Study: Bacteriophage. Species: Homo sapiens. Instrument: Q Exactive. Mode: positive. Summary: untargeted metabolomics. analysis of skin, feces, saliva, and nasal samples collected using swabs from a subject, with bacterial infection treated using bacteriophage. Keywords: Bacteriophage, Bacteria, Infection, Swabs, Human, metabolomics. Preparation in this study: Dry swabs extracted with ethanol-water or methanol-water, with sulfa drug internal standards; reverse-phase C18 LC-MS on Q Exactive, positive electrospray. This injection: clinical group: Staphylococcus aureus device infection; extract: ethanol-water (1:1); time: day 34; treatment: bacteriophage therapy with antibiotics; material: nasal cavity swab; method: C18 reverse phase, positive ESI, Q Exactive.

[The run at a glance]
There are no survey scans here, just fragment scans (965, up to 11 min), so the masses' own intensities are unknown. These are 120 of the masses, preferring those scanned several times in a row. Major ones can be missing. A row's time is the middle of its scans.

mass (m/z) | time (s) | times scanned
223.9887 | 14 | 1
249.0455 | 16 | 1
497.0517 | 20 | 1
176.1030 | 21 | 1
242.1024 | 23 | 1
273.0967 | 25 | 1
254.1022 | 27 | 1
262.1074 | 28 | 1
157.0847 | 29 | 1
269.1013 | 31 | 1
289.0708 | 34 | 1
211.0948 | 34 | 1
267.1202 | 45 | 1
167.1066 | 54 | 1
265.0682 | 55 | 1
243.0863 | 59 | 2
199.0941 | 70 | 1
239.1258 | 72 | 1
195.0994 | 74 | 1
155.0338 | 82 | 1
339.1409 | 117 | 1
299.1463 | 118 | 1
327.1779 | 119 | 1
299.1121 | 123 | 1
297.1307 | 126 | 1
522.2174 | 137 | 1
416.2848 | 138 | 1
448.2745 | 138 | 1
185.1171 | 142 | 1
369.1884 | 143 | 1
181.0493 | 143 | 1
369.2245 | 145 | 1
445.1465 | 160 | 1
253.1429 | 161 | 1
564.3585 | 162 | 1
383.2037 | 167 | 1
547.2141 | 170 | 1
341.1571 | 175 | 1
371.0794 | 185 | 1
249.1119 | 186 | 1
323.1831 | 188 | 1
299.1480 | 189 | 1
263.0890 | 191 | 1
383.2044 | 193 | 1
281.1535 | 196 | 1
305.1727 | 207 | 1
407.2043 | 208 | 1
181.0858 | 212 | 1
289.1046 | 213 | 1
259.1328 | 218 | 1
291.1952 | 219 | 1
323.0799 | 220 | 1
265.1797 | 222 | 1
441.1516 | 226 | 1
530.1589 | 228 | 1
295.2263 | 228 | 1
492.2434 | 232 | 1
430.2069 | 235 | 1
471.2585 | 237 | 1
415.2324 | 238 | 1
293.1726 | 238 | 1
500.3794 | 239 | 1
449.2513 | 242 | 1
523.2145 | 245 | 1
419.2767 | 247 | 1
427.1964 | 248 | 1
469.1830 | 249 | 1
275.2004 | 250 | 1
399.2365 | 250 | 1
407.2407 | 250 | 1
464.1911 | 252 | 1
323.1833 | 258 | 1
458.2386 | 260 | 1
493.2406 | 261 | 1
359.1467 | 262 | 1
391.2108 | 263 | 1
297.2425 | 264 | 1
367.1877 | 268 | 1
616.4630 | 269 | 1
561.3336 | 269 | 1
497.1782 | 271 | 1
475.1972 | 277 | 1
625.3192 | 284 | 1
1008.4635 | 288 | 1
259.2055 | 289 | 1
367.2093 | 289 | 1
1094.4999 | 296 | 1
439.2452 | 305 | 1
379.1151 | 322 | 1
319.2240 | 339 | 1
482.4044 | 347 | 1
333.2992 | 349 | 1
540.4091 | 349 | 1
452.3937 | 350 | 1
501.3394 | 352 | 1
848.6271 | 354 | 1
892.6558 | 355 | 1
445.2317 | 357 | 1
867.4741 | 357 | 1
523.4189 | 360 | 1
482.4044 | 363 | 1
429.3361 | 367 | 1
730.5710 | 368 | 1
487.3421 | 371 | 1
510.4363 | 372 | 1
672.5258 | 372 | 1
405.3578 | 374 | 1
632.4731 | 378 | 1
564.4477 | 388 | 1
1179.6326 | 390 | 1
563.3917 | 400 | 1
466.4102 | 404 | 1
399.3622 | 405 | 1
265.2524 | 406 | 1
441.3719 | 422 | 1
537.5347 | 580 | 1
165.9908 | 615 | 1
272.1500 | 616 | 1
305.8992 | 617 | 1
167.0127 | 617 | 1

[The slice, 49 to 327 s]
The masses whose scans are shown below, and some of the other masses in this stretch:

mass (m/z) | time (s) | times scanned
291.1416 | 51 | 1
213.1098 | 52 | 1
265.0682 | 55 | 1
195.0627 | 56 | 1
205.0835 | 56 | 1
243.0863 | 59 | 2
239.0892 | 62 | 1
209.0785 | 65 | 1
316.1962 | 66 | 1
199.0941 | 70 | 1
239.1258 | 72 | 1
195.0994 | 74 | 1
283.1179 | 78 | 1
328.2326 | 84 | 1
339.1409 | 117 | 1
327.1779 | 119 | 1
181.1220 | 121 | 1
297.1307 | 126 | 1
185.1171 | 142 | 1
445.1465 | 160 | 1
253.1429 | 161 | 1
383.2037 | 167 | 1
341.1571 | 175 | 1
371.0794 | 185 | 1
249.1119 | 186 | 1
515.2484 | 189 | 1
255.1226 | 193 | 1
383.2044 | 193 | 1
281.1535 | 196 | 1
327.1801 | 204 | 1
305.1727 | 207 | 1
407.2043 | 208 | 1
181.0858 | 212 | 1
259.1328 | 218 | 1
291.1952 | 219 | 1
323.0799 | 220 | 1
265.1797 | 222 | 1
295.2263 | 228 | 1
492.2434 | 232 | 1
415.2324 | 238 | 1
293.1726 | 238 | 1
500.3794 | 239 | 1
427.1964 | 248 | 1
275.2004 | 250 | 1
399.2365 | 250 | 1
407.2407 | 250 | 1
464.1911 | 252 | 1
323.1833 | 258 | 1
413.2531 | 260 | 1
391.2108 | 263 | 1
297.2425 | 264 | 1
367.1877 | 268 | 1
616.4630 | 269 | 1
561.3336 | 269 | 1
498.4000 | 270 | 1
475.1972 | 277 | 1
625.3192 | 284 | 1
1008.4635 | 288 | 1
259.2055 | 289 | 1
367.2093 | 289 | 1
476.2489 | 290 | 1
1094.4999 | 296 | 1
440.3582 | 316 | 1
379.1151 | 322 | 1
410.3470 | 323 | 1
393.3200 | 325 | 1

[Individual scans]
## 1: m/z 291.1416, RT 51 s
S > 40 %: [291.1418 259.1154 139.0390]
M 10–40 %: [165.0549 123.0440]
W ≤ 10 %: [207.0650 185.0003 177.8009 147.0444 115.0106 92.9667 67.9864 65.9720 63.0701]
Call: Mass differences fit CH4O to 259.1154. By mass alone: 123.0440 C7H7O2+. Ranked ion formulas (unconfirmed): C11H24NaO7+ 0.20.

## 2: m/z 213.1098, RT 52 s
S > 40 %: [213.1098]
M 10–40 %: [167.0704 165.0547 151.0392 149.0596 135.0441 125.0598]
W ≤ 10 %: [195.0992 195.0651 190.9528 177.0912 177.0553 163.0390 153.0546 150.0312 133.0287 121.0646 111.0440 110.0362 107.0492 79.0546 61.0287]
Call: Ion formula probably C9H18NaO4+. The call may need more than this one scan.

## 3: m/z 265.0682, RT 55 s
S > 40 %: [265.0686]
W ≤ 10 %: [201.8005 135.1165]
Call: Ion formula probably C11H14NaO6+. This ion alone may not settle the call.

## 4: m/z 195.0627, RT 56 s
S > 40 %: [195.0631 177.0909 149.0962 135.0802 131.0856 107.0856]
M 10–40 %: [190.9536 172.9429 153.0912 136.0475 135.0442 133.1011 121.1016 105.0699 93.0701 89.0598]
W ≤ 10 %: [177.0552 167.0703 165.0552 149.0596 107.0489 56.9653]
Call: Ion formula probably C8H12NaO4+.

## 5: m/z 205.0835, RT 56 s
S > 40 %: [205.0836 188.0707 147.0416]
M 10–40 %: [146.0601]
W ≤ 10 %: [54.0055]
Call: Ion formula probably C10H14NaO3+. Confidence 0.81.
Peak formulas, by exact mass:
- 147.0416: C7H8NaO2+ (C3H6O lost)
- 205.0836: C10H14NaO3+ precursor

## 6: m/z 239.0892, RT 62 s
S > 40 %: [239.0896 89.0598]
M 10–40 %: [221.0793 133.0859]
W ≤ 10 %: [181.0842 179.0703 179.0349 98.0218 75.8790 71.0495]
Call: Ion C10H16NaO5+, likely [M+Na]+ of C10H16O5; structure open. A better scan would help confirm this. Confidence 0.84.
Peak formulas, by exact mass:
- 71.0495: C4H7O+ (C6H9NaO4 lost)
- 89.0598: C4H9O2+ (C6H7NaO3 lost)
- 133.0859: C6H13O3+ (C4H3NaO2 lost)
- 179.0703: C10H11O3+
- 181.0842: C8H14NaO3+ (C2H2O2 lost)
- 221.0793: C10H14NaO4+ (H2O lost)
- 239.0896: C10H16NaO5+ precursor

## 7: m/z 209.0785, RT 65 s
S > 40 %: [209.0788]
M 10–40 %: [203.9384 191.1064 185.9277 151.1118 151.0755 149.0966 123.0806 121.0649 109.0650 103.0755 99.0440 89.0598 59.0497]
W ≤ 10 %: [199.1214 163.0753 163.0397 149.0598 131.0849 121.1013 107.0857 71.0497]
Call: Ion formula probably C9H14NaO4+. Confidence 0.77.
Peak formulas, by exact mass:
- 59.0497: C3H7O+ (C6H7NaO3 lost)
- 71.0497: C4H7O+ (C5H7NaO3 lost)
- 89.0598: C4H9O2+ (C5H5NaO2 lost)
- 99.0440: C5H7O2+ (C4H7NaO2 lost)
- 103.0755: C5H11O2+ (C4H3NaO2 lost)
- 107.0857: C8H11+ (CH3NaO4 lost)
- 109.0650: C7H9O+ (C2H5NaO3 lost)
- 121.0649: C8H9O+
- 123.0806: C8H11O+ (CH3NaO3 lost)
- 149.0598: C9H9O2+
- 151.0755: C9H11O2+
- 209.0788: C9H14NaO4+ precursor

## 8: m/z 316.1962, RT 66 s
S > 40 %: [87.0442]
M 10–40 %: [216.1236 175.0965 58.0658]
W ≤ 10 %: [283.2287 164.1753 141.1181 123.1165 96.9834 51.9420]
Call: By mass alone: 87.0442 C4H7O2+.

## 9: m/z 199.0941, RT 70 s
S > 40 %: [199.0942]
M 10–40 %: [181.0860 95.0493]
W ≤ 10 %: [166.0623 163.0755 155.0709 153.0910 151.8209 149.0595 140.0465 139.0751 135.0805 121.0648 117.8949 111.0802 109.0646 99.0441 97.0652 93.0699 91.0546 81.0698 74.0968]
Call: Ion formula probably C8H16NaO4+. This ion alone may not settle the call.

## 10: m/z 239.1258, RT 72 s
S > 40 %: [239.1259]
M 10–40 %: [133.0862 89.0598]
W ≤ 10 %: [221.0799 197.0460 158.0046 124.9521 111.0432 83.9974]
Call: Ion C11H20NaO4+, likely [M+Na]+ of C11H20O4; structure open. A better scan would help confirm this. Confidence 0.88.
Peak formulas, by exact mass:
- 89.0598: C4H9O2+ (C7H11NaO2 lost)
- 111.0432: C6H7O2+
- 133.0862: C6H13O3+ (C5H7NaO lost)
- 239.1259: C11H20NaO4+ precursor

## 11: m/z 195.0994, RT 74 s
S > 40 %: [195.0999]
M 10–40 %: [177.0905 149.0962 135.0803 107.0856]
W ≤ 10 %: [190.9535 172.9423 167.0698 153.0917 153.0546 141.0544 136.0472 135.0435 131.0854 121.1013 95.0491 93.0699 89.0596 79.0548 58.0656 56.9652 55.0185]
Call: Ion formula probably C9H16NaO3+. The call may need more than this one scan.

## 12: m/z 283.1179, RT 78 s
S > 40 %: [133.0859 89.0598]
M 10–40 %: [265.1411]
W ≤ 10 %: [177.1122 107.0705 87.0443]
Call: Ranked ion formulas (unconfirmed): C14H19O6+ 0.69. If right, neutral C14H18O6, [M+H]+. If C14H19O6+: fragment formulas: 133.0859 C6H13O3+, 89.0598 C4H9O2+.

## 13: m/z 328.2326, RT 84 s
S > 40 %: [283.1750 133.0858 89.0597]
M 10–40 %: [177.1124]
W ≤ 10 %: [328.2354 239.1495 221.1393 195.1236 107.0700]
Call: [M+NH4]+ of C14H30O7; best candidate, uncertain: CCOCCOCCOCCOCCOCCOCCO. Confidence 0.63. Likely class: Organooxygen compounds.
Peak formulas, by exact mass:
- 89.0597: C4H9O2+
- 107.0700: C4H11O3+
- 133.0858: C6H13O3+
- 177.1124: C8H17O4+
- 195.1236: C8H19O5+ (C6H15NO2 lost)
- 239.1495: C10H23O6+ (C4H11NO lost)
- 283.1750: C12H27O7+ (C2H7N lost)
- 328.2354: C14H34NO7+ precursor
Possible structures for C14H30O7 [M+NH4]+ (probability):
- CCOCCOCCOCCOCCOCCOCCO (0.63)
- other (0.37)

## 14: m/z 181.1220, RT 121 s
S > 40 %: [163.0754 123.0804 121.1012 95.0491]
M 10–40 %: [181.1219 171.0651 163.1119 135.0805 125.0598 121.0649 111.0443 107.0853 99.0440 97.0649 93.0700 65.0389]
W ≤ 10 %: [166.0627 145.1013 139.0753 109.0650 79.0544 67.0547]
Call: The ion is C11H17O2+. Confidence 0.99.
Peak formulas, by exact mass:
- 65.0389: C5H5+ (C6H12O2 lost)
- 67.0547: C5H7+ (C6H10O2 lost)
- 79.0544: C6H7+ (C5H10O2 lost)
- 93.0700: C7H9+ (C4H8O2 lost)
- 95.0491: C6H7O+ (C5H10O lost)
- 97.0649: C6H9O+ (C5H8O lost)
- 99.0440: C5H7O2+ (C6H10 lost)
- 107.0853: C8H11+ (C3H6O2 lost)
- 109.0650: C7H9O+ (C4H8O lost)
- 111.0443: C6H7O2+ (C5H10 lost)
- 121.0649: C8H9O+ (C3H8O lost)
- 121.1012: C9H13+ (C2H4O2 lost)
- 123.0804: C8H11O+ (C3H6O lost)
- 125.0598: C7H9O2+ (C4H8 lost)
- 135.0805: C9H11O+ (C2H6O lost)
- 139.0753: C8H11O2+ (C3H6 lost)
- 145.1013: C11H13+ (2 H2O lost)
- 163.1119: C11H15O+ (H2O lost)
- 181.1219: C11H17O2+ precursor

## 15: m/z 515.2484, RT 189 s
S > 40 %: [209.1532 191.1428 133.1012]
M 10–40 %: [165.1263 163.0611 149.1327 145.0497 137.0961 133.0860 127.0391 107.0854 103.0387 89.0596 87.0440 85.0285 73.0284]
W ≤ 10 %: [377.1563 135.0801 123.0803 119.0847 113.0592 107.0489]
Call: The ion is C25H39O11+. Confidence 1.00. Likely class: Saccharolipids.
Peak formulas, by exact mass:
- 73.0284: C3H5O2+
- 85.0285: C4H5O2+
- 87.0440: C4H7O2+
- 89.0596: C4H9O2+
- 103.0387: C4H7O3+
- 107.0489: C7H7O+
- 107.0854: C8H11+
- 113.0592: C6H9O2+
- 119.0847: C9H11+
- 123.0803: C8H11O+
- 127.0391: C6H7O3+
- 133.0860: C6H13O3+
- 133.1012: C10H13+
- 135.0801: C9H11O+
- 137.0961: C9H13O+
- 145.0497: C6H9O4+
- 149.1327: C11H17+
- 191.1428: C13H19O+
- 209.1532: C13H21O2+

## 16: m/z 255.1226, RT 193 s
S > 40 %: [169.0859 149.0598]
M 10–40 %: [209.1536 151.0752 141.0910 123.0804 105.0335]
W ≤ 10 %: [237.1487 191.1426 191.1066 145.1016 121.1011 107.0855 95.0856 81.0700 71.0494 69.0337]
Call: The ion is C13H19O5+. Confidence 0.92.
Peak formulas, by exact mass:
- 69.0337: C4H5O+ (C9H14O4 lost)
- 95.0856: C7H11+ (C6H8O5 lost)
- 105.0335: C7H5O+ (C6H14O4 lost)
- 123.0804: C8H11O+ (C5H8O4 lost)
- 141.0910: C8H13O2+ (C5H6O3 lost)
- 149.0598: C9H9O2+ (C4H10O3 lost)
- 151.0752: C9H11O2+ (C4H8O3 lost)
- 169.0859: C9H13O3+ (C4H6O2 lost)

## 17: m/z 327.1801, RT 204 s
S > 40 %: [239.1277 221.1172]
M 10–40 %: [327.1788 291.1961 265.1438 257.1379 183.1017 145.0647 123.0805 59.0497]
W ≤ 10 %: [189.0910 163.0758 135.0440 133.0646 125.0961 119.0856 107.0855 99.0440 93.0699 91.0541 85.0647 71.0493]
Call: Ion formula probably C17H27O6+. Confidence 0.81.
Peak formulas, by exact mass:
- 59.0497: C3H7O+
- 71.0493: C4H7O+
- 85.0647: C5H9O+
- 91.0541: C7H7+
- 93.0699: C7H9+
- 99.0440: C5H7O2+
- 107.0855: C8H11+
- 119.0856: C9H11+
- 123.0805: C8H11O+
- 125.0961: C8H13O+
- 133.0646: C9H9O+ (C8H18O5 lost)
- 135.0440: C8H7O2+ (C9H20O4 lost)
- 145.0647: C10H9O+
- 163.0758: C10H11O2+ (C7H16O4 lost)
- 183.1017: C10H15O3+ (C7H12O3 lost)
- 221.1172: C13H17O3+ (C4H10O3 lost)
- 239.1277: C13H19O4+ (C4H8O2 lost)
- 257.1379: C13H21O5+ (C4H6O lost)
- 265.1438: C15H21O4+ (C2H6O2 lost)
- 327.1788: C17H27O6+ precursor

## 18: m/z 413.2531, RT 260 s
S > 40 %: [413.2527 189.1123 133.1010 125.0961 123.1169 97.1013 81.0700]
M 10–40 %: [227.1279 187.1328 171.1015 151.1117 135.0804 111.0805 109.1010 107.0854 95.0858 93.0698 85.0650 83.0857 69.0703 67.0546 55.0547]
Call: Ion formula probably C22H37O7+. Confidence 0.56.
Peak formulas, by exact mass:
- 55.0547: C4H7+
- 67.0546: C5H7+
- 69.0703: C5H9+
- 81.0700: C6H9+
- 83.0857: C6H11+
- 85.0650: C5H9O+
- 93.0698: C7H9+
- 95.0858: C7H11+
- 97.1013: C7H13+
- 107.0854: C8H11+
- 109.1010: C8H13+
- 111.0805: C7H11O+
- 123.1169: C9H15+
- 125.0961: C8H13O+
- 133.1010: C10H13+
- 135.0804: C9H11O+
- 151.1117: C10H15O+
- 171.1015: C9H15O3+
- 187.1328: C10H19O3+
- 189.1123: C9H17O4+
- 227.1279: C12H19O4+ (C10H18O3 lost)
- 413.2527: C22H37O7+ precursor

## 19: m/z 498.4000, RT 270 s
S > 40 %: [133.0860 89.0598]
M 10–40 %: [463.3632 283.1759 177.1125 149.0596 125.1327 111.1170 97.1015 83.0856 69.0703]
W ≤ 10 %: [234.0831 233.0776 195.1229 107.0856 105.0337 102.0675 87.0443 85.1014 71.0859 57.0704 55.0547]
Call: Ion C25H56NO8+, likely [M+NH4]+ of C25H52O8; structure open. Confidence 0.97.
Peak formulas, by exact mass:
- 55.0547: C4H7+
- 57.0704: C4H9+
- 69.0703: C5H9+
- 71.0859: C5H11+
- 83.0856: C6H11+
- 85.1014: C6H13+
- 87.0443: C4H7O2+
- 89.0598: C4H9O2+
- 97.1015: C7H13+
- 105.0337: C7H5O+
- 107.0856: C8H11+
- 111.1170: C8H15+
- 125.1327: C9H17+
- 133.0860: C6H13O3+
- 149.0596: C9H9O2+
- 177.1125: C8H17O4+
- 195.1229: C8H19O5+
- 283.1759: C12H27O7+
- 463.3632: C25H51O7+ (H2O + NH3 lost)
Possible structures for C25H52O8 [M+NH4]+ (probability):
- CCCCCCCCCCCC(O)COCCOCCOCCOCCOCCOCCO (in silico) (0.08)
- CCCCCCCCCCC(O)CCOCCOCCOCCOCCOCCOCCO (in silico) (0.05)
- other (0.87)

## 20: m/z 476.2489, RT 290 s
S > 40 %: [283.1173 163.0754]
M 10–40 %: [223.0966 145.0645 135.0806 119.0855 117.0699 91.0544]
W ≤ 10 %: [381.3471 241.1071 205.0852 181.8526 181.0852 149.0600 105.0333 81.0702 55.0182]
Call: Ion formula probably C22H38NO10+. Confidence 0.59.
Peak formulas, by exact mass:
- 55.0182: C3H3O+
- 81.0702: C6H9+
- 91.0544: C7H7+
- 105.0333: C7H5O+
- 117.0699: C9H9+
- 119.0855: C9H11+
- 135.0806: C9H11O+
- 145.0645: C10H9O+
- 149.0600: C9H9O2+
- 163.0754: C10H11O2+
- 181.0852: C10H13O3+
- 205.0852: C12H13O3+
- 223.0966: C12H15O4+
- 241.1071: C12H17O5+
- 283.1173: C14H19O6+ (C8H19NO4 lost)

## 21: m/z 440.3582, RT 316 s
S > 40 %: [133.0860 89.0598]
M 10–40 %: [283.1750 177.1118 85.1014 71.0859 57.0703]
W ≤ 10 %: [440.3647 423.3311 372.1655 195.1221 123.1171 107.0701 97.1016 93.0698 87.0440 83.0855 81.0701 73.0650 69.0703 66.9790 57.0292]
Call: Ion C22H50NO7+, likely [M+NH4]+ of C22H46O7; structure open. Confidence 0.95. Likely class: Organooxygen compounds.
Peak formulas, by exact mass:
- 57.0703: C4H9+
- 71.0859: C5H11+
- 85.1014: C6H13+
- 87.0440: C4H7O2+
- 89.0598: C4H9O2+
- 133.0860: C6H13O3+
- 177.1118: C8H17O4+
- 283.1750: C12H27O7+ (C10H23N lost)
- 423.3311: C22H47O7+ (NH3 lost)
Possible structures for C22H46O7 [M+NH4]+ (probability):
- CCCCCCCCCCOCCOCCOCCOCCOCCOCCO (0.45)
- CC(C)CCCCCCCOCCOCCOCCOCCOCCOCCO (0.06)
- other (0.49)

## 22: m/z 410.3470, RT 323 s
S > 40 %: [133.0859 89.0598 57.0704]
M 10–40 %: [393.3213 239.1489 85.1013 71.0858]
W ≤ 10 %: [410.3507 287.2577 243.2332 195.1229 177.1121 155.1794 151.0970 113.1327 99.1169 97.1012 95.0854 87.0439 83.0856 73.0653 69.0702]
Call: Tentatively 2-[2-[2-[2-(2-undecoxyethoxy)ethoxy]ethoxy]ethoxy]ethanol, CCCCCCCCCCCOCCOCCOCCOCCOCCO or a related isomer (C21H44O6, [M+NH4]+). Confidence 0.58. Likely class: Organooxygen compounds.
Peak formulas, by exact mass:
- 57.0704: C4H9+
- 71.0858: C5H11+
- 85.1013: C6H13+
- 97.1012: C7H13+
- 99.1169: C7H15+
- 195.1229: C8H19O5+
- 239.1489: C10H23O6+ (C11H25N lost)
- 393.3213: C21H45O6+ (NH3 lost)
- 410.3507: C21H48NO6+ precursor

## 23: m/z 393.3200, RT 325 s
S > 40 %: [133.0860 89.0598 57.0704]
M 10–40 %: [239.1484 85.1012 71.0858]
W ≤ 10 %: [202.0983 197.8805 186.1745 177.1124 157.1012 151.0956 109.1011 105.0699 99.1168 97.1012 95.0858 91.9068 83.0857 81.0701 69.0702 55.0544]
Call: Elutes with scan 22, and the two masses fit one molecule, C21H44O6, as [M+NH4]+ there and [M+H]+ here. The ion is then C21H45O6+.
Peak formulas, by exact mass:
- 57.0704: C4H9+
- 69.0702: C5H9+
- 71.0858: C5H11+
- 81.0701: C6H9+
- 83.0857: C6H11+
- 85.1012: C6H13+
- 95.0858: C7H11+
- 97.1012: C7H13+
- 109.1011: C8H13+
- 157.1012: C12H13+
- 239.1484: C10H23O6+ (C11H22 lost)

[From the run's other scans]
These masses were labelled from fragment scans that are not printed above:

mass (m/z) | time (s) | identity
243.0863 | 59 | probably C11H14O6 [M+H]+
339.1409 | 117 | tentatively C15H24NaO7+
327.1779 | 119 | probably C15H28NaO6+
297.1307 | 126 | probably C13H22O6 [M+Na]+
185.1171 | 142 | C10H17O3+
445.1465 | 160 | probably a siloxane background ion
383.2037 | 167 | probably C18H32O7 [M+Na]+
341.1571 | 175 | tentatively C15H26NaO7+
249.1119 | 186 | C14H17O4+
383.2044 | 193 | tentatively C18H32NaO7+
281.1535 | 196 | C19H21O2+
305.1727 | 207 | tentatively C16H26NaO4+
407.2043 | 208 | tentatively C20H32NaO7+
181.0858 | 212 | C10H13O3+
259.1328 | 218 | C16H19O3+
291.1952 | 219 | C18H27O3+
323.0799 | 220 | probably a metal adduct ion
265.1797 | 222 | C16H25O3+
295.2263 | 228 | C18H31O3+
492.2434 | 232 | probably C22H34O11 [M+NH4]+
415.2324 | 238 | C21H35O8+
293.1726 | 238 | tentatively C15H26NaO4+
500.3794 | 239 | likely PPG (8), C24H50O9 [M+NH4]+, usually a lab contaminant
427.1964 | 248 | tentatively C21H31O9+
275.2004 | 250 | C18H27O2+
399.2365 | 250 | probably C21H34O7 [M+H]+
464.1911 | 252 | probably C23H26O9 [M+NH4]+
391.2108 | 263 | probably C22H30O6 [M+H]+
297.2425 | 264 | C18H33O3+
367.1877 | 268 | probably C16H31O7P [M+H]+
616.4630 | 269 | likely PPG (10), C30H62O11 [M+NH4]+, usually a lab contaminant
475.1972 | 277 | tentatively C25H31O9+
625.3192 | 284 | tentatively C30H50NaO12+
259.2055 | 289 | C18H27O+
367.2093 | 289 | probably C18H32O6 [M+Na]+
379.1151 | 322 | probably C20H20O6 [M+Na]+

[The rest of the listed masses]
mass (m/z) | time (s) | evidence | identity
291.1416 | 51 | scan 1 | not assigned
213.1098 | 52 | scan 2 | tentatively C9H18NaO4+
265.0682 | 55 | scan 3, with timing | probably [M+Na]+ of the molecule that gives 243.0863 (C11H14O6)
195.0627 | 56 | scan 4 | tentatively C8H12NaO4+
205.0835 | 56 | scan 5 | tentatively C10H14NaO3+
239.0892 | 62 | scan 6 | probably C10H16O5 [M+Na]+
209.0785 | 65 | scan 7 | tentatively C9H14NaO4+
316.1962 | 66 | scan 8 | not assigned
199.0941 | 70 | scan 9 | tentatively C8H16NaO4+
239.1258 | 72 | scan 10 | probably C11H20O4 [M+Na]+
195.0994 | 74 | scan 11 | tentatively C9H16NaO3+
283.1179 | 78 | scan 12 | not assigned
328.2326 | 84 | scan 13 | tentatively CCOCCOCCOCCOCCOCCOCCO, C14H30O7 [M+NH4]+, usually a lab contaminant
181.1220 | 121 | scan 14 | C11H17O2+
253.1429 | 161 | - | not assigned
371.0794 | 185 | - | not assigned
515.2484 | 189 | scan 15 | C25H39O11+
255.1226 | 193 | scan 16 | C13H19O5+
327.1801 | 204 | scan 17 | tentatively C17H27O6+
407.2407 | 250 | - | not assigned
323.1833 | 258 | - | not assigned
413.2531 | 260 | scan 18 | tentatively C22H37O7+
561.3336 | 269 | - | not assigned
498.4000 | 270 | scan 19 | probably C25H52O8 [M+NH4]+
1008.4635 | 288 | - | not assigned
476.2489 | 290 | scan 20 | tentatively C22H38NO10+
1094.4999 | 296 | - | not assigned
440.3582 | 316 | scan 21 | probably C22H46O7 [M+NH4]+
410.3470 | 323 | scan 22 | tentatively 2-[2-[2-[2-(2-undecoxyethoxy)ethoxy]ethoxy]ethoxy]ethanol or an isomer, C21H44O6 [M+NH4]+, usually a lab contaminant
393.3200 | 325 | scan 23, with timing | probably [M+H]+ of the molecule that gives 410.3470 (C21H44O6), usually a lab contaminant

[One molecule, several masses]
- At 59 s, 2 masses probably come from one molecule, C11H14O6: 243.0863 [M+H]+ and 265.0682 [M+Na]+.
- At 323 s, 2 masses probably come from one molecule, tentatively 2-[2-[2-[2-(2-undecoxyethoxy)ethoxy]ethoxy]ethoxy]ethanol or an isomer (C21H44O6), usually a lab contaminant: 410.3470 [M+NH4]+ and 393.3200 [M+H]+.